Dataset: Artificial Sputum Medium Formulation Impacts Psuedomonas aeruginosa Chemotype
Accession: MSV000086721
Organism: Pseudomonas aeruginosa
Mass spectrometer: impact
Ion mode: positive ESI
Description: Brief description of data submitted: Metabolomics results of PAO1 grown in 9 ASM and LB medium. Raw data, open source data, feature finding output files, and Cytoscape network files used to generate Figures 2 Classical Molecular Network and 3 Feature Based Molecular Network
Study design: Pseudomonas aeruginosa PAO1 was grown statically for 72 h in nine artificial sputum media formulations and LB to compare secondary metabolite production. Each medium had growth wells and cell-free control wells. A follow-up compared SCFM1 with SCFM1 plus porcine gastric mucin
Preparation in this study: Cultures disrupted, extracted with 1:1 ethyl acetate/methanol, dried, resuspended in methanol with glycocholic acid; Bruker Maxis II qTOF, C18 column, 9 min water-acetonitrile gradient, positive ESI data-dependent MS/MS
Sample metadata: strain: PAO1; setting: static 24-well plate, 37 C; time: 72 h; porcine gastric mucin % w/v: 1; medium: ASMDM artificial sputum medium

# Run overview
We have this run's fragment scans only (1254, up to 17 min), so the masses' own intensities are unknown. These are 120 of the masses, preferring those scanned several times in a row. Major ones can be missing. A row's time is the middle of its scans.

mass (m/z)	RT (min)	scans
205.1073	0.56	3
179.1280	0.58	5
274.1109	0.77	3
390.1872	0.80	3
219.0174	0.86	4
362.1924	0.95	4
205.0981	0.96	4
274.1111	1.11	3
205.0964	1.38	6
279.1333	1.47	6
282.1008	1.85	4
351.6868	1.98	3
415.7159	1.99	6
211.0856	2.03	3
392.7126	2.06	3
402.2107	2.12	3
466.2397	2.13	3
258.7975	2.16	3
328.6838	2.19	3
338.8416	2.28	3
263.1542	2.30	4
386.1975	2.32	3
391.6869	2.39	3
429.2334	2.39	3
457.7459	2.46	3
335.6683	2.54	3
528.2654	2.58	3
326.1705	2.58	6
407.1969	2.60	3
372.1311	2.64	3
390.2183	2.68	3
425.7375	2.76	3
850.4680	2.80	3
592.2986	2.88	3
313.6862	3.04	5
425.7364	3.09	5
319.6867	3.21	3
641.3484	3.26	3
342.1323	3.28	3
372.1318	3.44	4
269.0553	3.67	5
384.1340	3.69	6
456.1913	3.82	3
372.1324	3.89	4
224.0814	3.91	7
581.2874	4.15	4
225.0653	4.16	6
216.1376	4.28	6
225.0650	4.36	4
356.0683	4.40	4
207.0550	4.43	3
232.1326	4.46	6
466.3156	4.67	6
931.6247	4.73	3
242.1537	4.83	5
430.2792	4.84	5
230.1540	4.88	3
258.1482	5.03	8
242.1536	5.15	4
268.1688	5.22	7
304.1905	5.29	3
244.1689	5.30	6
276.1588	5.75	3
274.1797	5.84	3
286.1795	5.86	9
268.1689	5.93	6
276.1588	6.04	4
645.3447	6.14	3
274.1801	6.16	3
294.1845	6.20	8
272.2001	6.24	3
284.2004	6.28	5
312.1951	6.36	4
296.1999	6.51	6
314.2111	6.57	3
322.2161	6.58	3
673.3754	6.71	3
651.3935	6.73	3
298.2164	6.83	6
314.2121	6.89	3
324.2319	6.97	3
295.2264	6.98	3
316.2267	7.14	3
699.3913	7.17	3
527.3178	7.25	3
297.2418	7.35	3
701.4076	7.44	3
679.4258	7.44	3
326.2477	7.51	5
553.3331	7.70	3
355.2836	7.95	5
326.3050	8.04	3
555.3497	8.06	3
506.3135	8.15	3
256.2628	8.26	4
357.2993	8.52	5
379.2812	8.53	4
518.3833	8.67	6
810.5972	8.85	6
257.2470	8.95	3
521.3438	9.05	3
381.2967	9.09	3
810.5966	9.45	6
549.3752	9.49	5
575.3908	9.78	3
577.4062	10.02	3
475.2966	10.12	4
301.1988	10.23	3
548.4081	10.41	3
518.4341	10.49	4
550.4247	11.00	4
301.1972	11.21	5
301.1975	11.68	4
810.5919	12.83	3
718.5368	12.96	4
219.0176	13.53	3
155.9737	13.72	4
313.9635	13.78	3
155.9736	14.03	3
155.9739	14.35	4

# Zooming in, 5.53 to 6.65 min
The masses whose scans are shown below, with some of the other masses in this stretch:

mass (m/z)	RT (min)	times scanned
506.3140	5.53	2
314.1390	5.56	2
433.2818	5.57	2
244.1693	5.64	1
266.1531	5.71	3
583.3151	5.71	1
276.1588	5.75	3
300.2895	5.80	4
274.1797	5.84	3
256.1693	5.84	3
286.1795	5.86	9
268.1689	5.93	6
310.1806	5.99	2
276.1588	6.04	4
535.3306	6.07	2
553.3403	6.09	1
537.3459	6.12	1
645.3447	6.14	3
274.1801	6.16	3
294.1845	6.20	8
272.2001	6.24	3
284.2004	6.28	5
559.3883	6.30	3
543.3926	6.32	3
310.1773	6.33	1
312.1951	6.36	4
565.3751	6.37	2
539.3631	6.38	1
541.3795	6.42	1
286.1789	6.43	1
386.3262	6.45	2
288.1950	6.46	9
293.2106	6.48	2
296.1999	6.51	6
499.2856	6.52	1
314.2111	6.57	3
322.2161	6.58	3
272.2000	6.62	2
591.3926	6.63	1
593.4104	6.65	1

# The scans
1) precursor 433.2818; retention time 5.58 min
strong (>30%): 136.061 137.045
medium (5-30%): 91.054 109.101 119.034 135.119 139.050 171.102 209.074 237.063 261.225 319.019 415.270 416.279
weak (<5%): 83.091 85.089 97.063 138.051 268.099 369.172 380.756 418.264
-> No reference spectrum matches. Formula: undetermined. Precursor loses H2O to 415.270. Small ions: 171.102 C9H15O3+, 139.050 C6H7N2O2+, 109.101 C8H13+, 91.054 C7H7+.

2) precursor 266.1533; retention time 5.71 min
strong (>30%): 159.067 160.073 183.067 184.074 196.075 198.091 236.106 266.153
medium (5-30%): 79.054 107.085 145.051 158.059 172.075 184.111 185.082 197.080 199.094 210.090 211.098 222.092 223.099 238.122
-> Level 4: C18H19NO | [M+H]+.
Peak formulas, by exact mass: 266.153 = precursor | 238.122 = C16H16NO+ (C2H4 lost) | 236.106 = C16H14NO+ (C2H6 lost) | 211.098 = C14H13NO+• | 210.090 = C14H12NO+ (C4H8 lost) | 198.091 = C13H12NO+ (C5H8 lost) | 196.075 = C13H10NO+ (C5H10 lost) | 185.082 = C12H11NO+• | 184.111 = C13H14N+ (C5H6O lost) | 183.067 = C12H9NO+• | 172.075 = C11H10NO+ (C7H10 lost) | 159.067 = C10H9NO+• | 158.059 = C10H8NO+ | 107.085 = C8H11+ | 79.054 = C6H7+

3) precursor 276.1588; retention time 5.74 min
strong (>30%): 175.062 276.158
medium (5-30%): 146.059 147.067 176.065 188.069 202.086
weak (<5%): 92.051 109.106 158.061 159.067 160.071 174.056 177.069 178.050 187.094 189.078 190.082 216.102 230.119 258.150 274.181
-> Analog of 2-heptyl-3-hydroxy-4(1H)-Quinolone (CCCCCCCc1[nH]c2ccccc2c(=O)c1O); mass difference +15.9949, +O. So [M+H]+ of C16H21NO3. The scaffold is a hypothesis.
Peak formulas, by exact mass: 276.158 = precursor | 216.102 = C13H14NO2+ (C3H8O lost) | 202.086 = C12H12NO2+ (C4H10O lost) | 188.069 = C11H10NO2+ (C5H12O lost) | 178.050 = C9H8NO3+ (C7H14 lost) | 175.062 = C10H9NO2+• | 146.059 = C9H8NO+

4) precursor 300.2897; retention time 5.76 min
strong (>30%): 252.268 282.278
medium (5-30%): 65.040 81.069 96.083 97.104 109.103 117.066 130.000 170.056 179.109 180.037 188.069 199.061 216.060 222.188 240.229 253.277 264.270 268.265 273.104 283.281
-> Composition C18H38NO2+; not identified further.
Peak formulas, by exact mass: 282.278 = C18H36NO+ (H2O lost) | 252.268 = C17H34N+ (CH4O2 lost) | 81.069 = C6H9+

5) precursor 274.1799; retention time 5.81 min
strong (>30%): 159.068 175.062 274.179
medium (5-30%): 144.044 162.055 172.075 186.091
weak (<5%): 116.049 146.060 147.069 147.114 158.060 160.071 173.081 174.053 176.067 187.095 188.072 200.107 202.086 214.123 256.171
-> Likely formula C17H23NO2 ([M+H]+, ion C17H24NO2+). Likely class: Quinolines and derivatives.
Chance of each structure for C17H23NO2 [M+H]+: 2-n-octyl-4-hydroxyquinoline N-oxide, CCCCCCCCc1cc(O)c2ccccc2[n+]1[O-]: 48% | 2-heptyl-1-methoxy-4(1H)-quinolinone, CCCCCCCc1cc(=O)c2ccccc2n1OC: 5% | not listed: 47%
Peak formulas, by exact mass: 274.179 = precursor | 202.086 = C12H12NO2+ (C5H12 lost) | 186.091 = C12H12NO+ (C5H12O lost) | 175.062 = C10H9NO2+• | 172.075 = C11H10NO+ | 162.055 = C9H8NO2+ | 159.068 = C10H9NO+• | 158.060 = C10H8NO+ | 146.060 = C9H8NO+ | 144.044 = C9H6NO+ | 116.049 = C8H6N+

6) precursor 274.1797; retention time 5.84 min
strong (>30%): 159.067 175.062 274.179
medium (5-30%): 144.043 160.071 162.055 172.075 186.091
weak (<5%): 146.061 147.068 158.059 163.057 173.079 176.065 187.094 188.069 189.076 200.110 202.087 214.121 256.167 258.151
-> Likely formula C17H23NO2 ([M+H]+, ion C17H24NO2+). Likely class: Quinolines and derivatives.
Chance of each structure for C17H23NO2 [M+H]+: 2-n-octyl-4-hydroxyquinoline N-oxide, CCCCCCCCc1cc(O)c2ccccc2[n+]1[O-]: 48% | 2-heptyl-1-methoxy-4(1H)-quinolinone, CCCCCCCc1cc(=O)c2ccccc2n1OC: 5% | not listed: 47%
Peak formulas, by exact mass: 274.179 = precursor | 214.121 = C14H16NO+ (C3H8O lost) | 186.091 = C12H12NO+ (C5H12O lost) | 175.062 = C10H9NO2+• | 172.075 = C11H10NO+ | 162.055 = C9H8NO2+ | 159.067 = C10H9NO+• | 158.059 = C10H8NO+ | 144.043 = C9H6NO+

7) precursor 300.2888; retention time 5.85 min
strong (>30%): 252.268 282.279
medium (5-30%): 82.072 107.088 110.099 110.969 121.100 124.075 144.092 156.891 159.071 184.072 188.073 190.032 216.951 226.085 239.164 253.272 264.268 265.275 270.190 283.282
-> Composition C18H38NO2+; not identified further.
Peak formulas, by exact mass: 282.279 = C18H36NO+ (H2O lost) | 264.268 = C18H34N+ (2 H2O lost) | 252.268 = C17H34N+ (CH4O2 lost) | 121.100 = C9H13+

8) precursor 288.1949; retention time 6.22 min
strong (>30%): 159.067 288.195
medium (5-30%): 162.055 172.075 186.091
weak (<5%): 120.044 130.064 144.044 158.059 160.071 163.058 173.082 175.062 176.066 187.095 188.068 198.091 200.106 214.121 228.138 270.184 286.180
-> Level 3: related to the [M+H]+ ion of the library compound, CCCCCCCCCc1c(C)c(O)c2ccccc2[n+]1[O-], with -CH2 (-14.0157 Da). So [M+H]+ of C18H25NO2. Most simply one CH2 fewer (demethylated form or lower homolog), position undetermined. The scaffold is a hypothesis.
Peak formulas, by exact mass: 288.195 = precursor | 270.184 = C18H24NO+ (H2O lost) | 228.138 = C15H18NO+ (C3H8O lost) | 214.121 = C14H16NO+ (C4H10O lost) | 200.106 = C13H14NO+ (C5H12O lost) | 186.091 = C12H12NO+ | 172.075 = C11H10NO+ | 162.055 = C9H8NO2+ | 159.067 = C10H9NO+• | 158.059 = C10H8NO+ | 144.044 = C9H6NO+ | 130.064 = C9H8N+ | 120.044 = C7H6NO+

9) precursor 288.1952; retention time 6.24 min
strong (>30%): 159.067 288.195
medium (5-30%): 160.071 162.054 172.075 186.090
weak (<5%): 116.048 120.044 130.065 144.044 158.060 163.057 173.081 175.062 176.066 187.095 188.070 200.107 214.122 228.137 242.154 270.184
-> Composition C18H26NO2+; not identified further. Likely class: Quinolines and derivatives.
Peak formulas, by exact mass: 288.195 = precursor | 270.184 = C18H24NO+ (H2O lost) | 186.090 = C12H12NO+ | 172.075 = C11H10NO+ | 162.054 = C9H8NO2+ | 159.067 = C10H9NO+• | 158.060 = C10H8NO+ | 144.044 = C9H6NO+

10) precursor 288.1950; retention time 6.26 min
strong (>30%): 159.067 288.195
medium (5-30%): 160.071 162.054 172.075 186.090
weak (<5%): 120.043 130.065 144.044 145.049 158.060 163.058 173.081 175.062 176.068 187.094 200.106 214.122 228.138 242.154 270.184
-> Composition C18H26NO2+; not identified further. Likely class: Quinolines and derivatives.
Peak formulas, by exact mass: 288.195 = precursor | 270.184 = C18H24NO+ (H2O lost) | 186.090 = C12H12NO+ | 172.075 = C11H10NO+ | 162.054 = C9H8NO2+ | 159.067 = C10H9NO+• | 158.060 = C10H8NO+ | 144.044 = C9H6NO+

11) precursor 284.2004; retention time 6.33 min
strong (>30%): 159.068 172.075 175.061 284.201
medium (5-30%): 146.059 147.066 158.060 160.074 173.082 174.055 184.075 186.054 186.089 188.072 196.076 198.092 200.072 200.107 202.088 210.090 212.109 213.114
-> Probably not a sample metabolite as such: calcium adduct ion, CaC13H30N3O+.

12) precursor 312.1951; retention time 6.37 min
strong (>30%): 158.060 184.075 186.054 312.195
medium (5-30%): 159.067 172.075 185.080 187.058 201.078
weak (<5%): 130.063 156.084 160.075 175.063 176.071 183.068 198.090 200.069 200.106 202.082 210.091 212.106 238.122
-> Level 4: C20H25NO2 | [M+H]+.
Peak formulas, by exact mass: 312.195 = precursor | 186.054 = C11H8NO2+ | 184.075 = C12H10NO+ | 172.075 = C11H10NO+ | 158.060 = C10H8NO+

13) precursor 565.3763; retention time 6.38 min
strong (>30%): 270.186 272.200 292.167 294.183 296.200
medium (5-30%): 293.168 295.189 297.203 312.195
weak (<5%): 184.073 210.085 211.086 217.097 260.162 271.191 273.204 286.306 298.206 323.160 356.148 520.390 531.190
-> Tentative composition C36H50N2NaO2+.
Peak formulas, by exact mass: 312.195 = C20H26NO2+ | 296.200 = C20H26NO+ | 292.167 = C18H23NNaO+ | 272.200 = C18H26NO+

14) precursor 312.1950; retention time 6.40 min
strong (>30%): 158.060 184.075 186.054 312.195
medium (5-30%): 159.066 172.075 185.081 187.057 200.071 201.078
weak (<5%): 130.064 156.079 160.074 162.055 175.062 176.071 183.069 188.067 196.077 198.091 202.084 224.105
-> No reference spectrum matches. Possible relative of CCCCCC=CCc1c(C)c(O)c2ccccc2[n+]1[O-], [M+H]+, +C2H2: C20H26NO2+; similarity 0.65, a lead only. Candidate ion formulas, none certain: C20H26NO2+ 0.88. The first would be C20H25NO2 as [M+H]+. If C20H26NO2+: fragments: 200.071 C12H10NO2+, 186.054 C11H8NO2+, 184.075 C12H10NO+, 172.075 C11H10NO+, 158.060 C10H8NO+.

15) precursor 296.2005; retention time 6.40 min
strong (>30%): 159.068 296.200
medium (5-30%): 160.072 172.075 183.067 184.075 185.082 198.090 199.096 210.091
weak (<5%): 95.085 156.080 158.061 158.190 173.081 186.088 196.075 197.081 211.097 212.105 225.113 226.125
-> Composition C20H26NO+; not identified further. Likely class: Quinolines and derivatives.
Peak formulas, by exact mass: 296.200 = precursor | 212.105 = C14H14NO+ (C6H12 lost) | 210.091 = C14H12NO+ (C6H14 lost) | 198.090 = C13H12NO+ (C7H14 lost) | 196.075 = C13H10NO+ | 185.082 = C12H11NO+• | 184.075 = C12H10NO+ | 172.075 = C11H10NO+ | 159.068 = C10H9NO+•

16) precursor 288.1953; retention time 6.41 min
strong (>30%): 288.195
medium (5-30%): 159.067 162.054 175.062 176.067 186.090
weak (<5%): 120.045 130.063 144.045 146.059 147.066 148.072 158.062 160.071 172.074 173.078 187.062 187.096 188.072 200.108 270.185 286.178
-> Composition C18H26NO2+; not identified further. Likely class: Quinolines and derivatives.
Peak formulas, by exact mass: 288.195 = precursor | 270.185 = C18H24NO+ (H2O lost) | 186.090 = C12H12NO+ | 175.062 = C10H9NO2+• | 172.074 = C11H10NO+ | 162.054 = C9H8NO2+ | 159.067 = C10H9NO+• | 146.059 = C9H8NO+

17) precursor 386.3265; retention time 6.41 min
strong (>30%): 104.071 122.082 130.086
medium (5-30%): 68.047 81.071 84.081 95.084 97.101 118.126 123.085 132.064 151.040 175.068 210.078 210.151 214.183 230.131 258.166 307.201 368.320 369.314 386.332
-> Composition C22H44NO4+; not identified further.

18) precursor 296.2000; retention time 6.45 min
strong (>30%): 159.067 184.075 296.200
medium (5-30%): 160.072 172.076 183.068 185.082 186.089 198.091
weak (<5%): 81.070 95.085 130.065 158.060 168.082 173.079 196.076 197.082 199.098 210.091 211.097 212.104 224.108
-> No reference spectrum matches. Candidate ion formulas, none certain: C20H26NO+ 0.86. The first would be C20H25NO as [M+H]+. If C20H26NO+: assigned product ions: 210.091 C14H12NO+, 198.091 C13H12NO+, 184.075 C12H10NO+, 172.076 C11H10NO+, 158.060 C10H8NO+.

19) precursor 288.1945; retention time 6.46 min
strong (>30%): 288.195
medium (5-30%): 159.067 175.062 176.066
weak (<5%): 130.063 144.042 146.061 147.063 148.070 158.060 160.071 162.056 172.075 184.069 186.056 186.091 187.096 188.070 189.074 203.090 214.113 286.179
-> Composition C18H26NO2+; not identified further. Likely class: Quinolines and derivatives. A better scan would help confirm this.
Peak formulas, by exact mass: 288.195 = precursor | 188.070 = C11H10NO2+ | 186.091 = C12H12NO+ | 175.062 = C10H9NO2+• | 172.075 = C11H10NO+ | 159.067 = C10H9NO+•

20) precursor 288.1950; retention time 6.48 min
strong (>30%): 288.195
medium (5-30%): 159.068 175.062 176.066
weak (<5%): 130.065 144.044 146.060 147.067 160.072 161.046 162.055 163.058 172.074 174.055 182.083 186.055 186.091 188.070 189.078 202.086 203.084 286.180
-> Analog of 1-Methyl-2-nonylquinolin-4(1H)-one (CCCCCCCCCc1cc(=O)c2ccccc2n1C); mass difference +1.9793, +O -CH2. Likely C18H25NO2, observed as [M+H]+. The scaffold is a hypothesis.
Peak formulas, by exact mass: 288.195 = precursor | 202.086 = C12H12NO2+ (C6H14 lost) | 189.078 = C11H11NO2+• | 188.070 = C11H10NO2+ | 186.091 = C12H12NO+ | 175.062 = C10H9NO2+• | 174.055 = C10H8NO2+ | 172.074 = C11H10NO+ | 159.068 = C10H9NO+• | 146.060 = C9H8NO+ | 130.065 = C9H8N+

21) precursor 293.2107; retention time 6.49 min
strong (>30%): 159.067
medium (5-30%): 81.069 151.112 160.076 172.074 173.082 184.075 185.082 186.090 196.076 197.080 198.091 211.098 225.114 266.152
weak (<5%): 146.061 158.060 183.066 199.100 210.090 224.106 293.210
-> Tentative composition C18H29O3+. This spectrum alone may not be enough to confirm it. Some main peaks are unassigned, so the spectrum may be mixed.

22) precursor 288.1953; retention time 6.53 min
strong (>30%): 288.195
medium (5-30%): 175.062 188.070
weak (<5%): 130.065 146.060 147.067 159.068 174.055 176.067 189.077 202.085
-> Composition C18H26NO2+; not identified further. Likely class: Quinolines and derivatives.
Peak formulas, by exact mass: 288.195 = precursor | 188.070 = C11H10NO2+ | 175.062 = C10H9NO2+• | 146.060 = C9H8NO+

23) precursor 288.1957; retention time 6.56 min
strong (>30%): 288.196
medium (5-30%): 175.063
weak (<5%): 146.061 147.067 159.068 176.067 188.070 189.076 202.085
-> Composition C18H26NO2+; not identified further. Likely class: Quinolines and derivatives.
Peak formulas, by exact mass: 288.196 = precursor | 188.070 = C11H10NO2+ | 175.063 = C10H9NO2+•

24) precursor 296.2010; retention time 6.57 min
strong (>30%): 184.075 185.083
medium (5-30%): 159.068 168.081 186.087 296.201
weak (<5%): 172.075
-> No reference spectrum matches. Candidate ion formulas, none certain: C20H26NO+ 0.74. The first would be C20H25NO as [M+H]+. If C20H26NO+: peaks explained: 184.075 C12H10NO+, 172.075 C11H10NO+, 168.081 C12H10N+.

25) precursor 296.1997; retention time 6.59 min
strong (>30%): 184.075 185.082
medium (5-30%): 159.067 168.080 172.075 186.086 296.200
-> The ion is best explained as C20H26NO+.
Peak formulas, by exact mass: 296.200 = precursor | 185.082 = C12H11NO+• | 184.075 = C12H10NO+ | 172.075 = C11H10NO+ | 168.080 = C12H10N+

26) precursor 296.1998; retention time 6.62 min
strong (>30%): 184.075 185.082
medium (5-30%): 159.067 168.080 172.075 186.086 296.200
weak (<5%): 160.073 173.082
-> Precursor ion composition C20H26NO+; no structure assigned.
Peak formulas, by exact mass: 296.200 = precursor | 185.082 = C12H11NO+• | 184.075 = C12H10NO+ | 172.075 = C11H10NO+ | 168.080 = C12H10N+ | 159.067 = C10H9NO+•

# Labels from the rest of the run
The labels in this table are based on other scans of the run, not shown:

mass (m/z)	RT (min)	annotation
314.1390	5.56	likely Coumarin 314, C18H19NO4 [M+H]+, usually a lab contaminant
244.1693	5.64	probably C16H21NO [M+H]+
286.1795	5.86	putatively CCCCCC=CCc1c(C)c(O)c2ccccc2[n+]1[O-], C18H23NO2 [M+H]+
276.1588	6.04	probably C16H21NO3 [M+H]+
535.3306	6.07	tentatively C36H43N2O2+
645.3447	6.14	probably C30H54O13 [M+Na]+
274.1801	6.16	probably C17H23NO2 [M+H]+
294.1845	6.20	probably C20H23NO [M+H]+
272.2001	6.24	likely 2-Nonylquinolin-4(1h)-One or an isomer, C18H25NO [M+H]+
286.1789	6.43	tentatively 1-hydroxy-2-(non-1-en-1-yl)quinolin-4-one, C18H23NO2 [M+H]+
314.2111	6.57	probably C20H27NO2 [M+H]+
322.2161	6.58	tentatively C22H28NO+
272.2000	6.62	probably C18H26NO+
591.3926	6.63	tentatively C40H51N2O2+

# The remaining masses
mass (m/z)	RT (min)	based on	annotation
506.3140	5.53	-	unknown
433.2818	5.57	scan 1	unknown
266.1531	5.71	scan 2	probably C18H19NO [M+H]+
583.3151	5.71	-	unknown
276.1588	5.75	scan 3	probably C16H21NO3 [M+H]+
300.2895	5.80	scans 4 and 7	C18H38NO2+
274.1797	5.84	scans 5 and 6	probably C17H23NO2 [M+H]+
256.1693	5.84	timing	probably [M+H-H2O]+ of the molecule that gives 274.1797 (C17H23NO2)
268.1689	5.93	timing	probably [M+H-H2O]+ of the molecule that gives 286.1795 (putatively CCCCCC=CCc1c(C)c(O)c2ccccc2[n+]1[O-])
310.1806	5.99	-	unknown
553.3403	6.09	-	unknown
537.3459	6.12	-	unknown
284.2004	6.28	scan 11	probably a calcium adduct ion
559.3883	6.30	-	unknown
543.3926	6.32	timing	probably [2M+H]+ of the molecule that gives 272.2001 (likely 2-Nonylquinolin-4(1h)-One or an isomer)
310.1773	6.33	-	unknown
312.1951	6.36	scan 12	probably C20H25NO2 [M+H]+
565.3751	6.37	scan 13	tentatively C36H50N2NaO2+
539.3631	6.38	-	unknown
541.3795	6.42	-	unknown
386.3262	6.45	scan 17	probably C22H44NO4+
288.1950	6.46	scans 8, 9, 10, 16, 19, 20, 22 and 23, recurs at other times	probably C18H25NO2 [M+H]+ (perhaps background, or a peak's tail)
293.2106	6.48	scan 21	tentatively C18H29O3+ (the spectrum may be mixed)
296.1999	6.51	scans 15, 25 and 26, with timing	probably [M+H-H2O]+ of the molecule that gives 314.2111 (C20H27NO2)
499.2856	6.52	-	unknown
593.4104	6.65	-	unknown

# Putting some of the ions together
- At 5.84 min, 2 masses probably come from one molecule, C17H23NO2: 274.1797 [M+H]+ and 256.1693 [M+H-H2O]+.
- At 5.86 min, 2 masses probably come from one molecule, putatively CCCCCC=CCc1c(C)c(O)c2ccccc2[n+]1[O-] (C18H23NO2): 286.1795 [M+H]+ and 268.1689 [M+H-H2O]+.
- At 6.24 min, 2 masses probably come from one molecule, likely 2-Nonylquinolin-4(1h)-One or an isomer (C18H25NO): 272.2001 [M+H]+ and 543.3926 [2M+H]+.
- At 6.57 min, 2 masses probably come from one molecule, C20H27NO2: 314.2111 [M+H]+ and 296.1999 [M+H-H2O]+.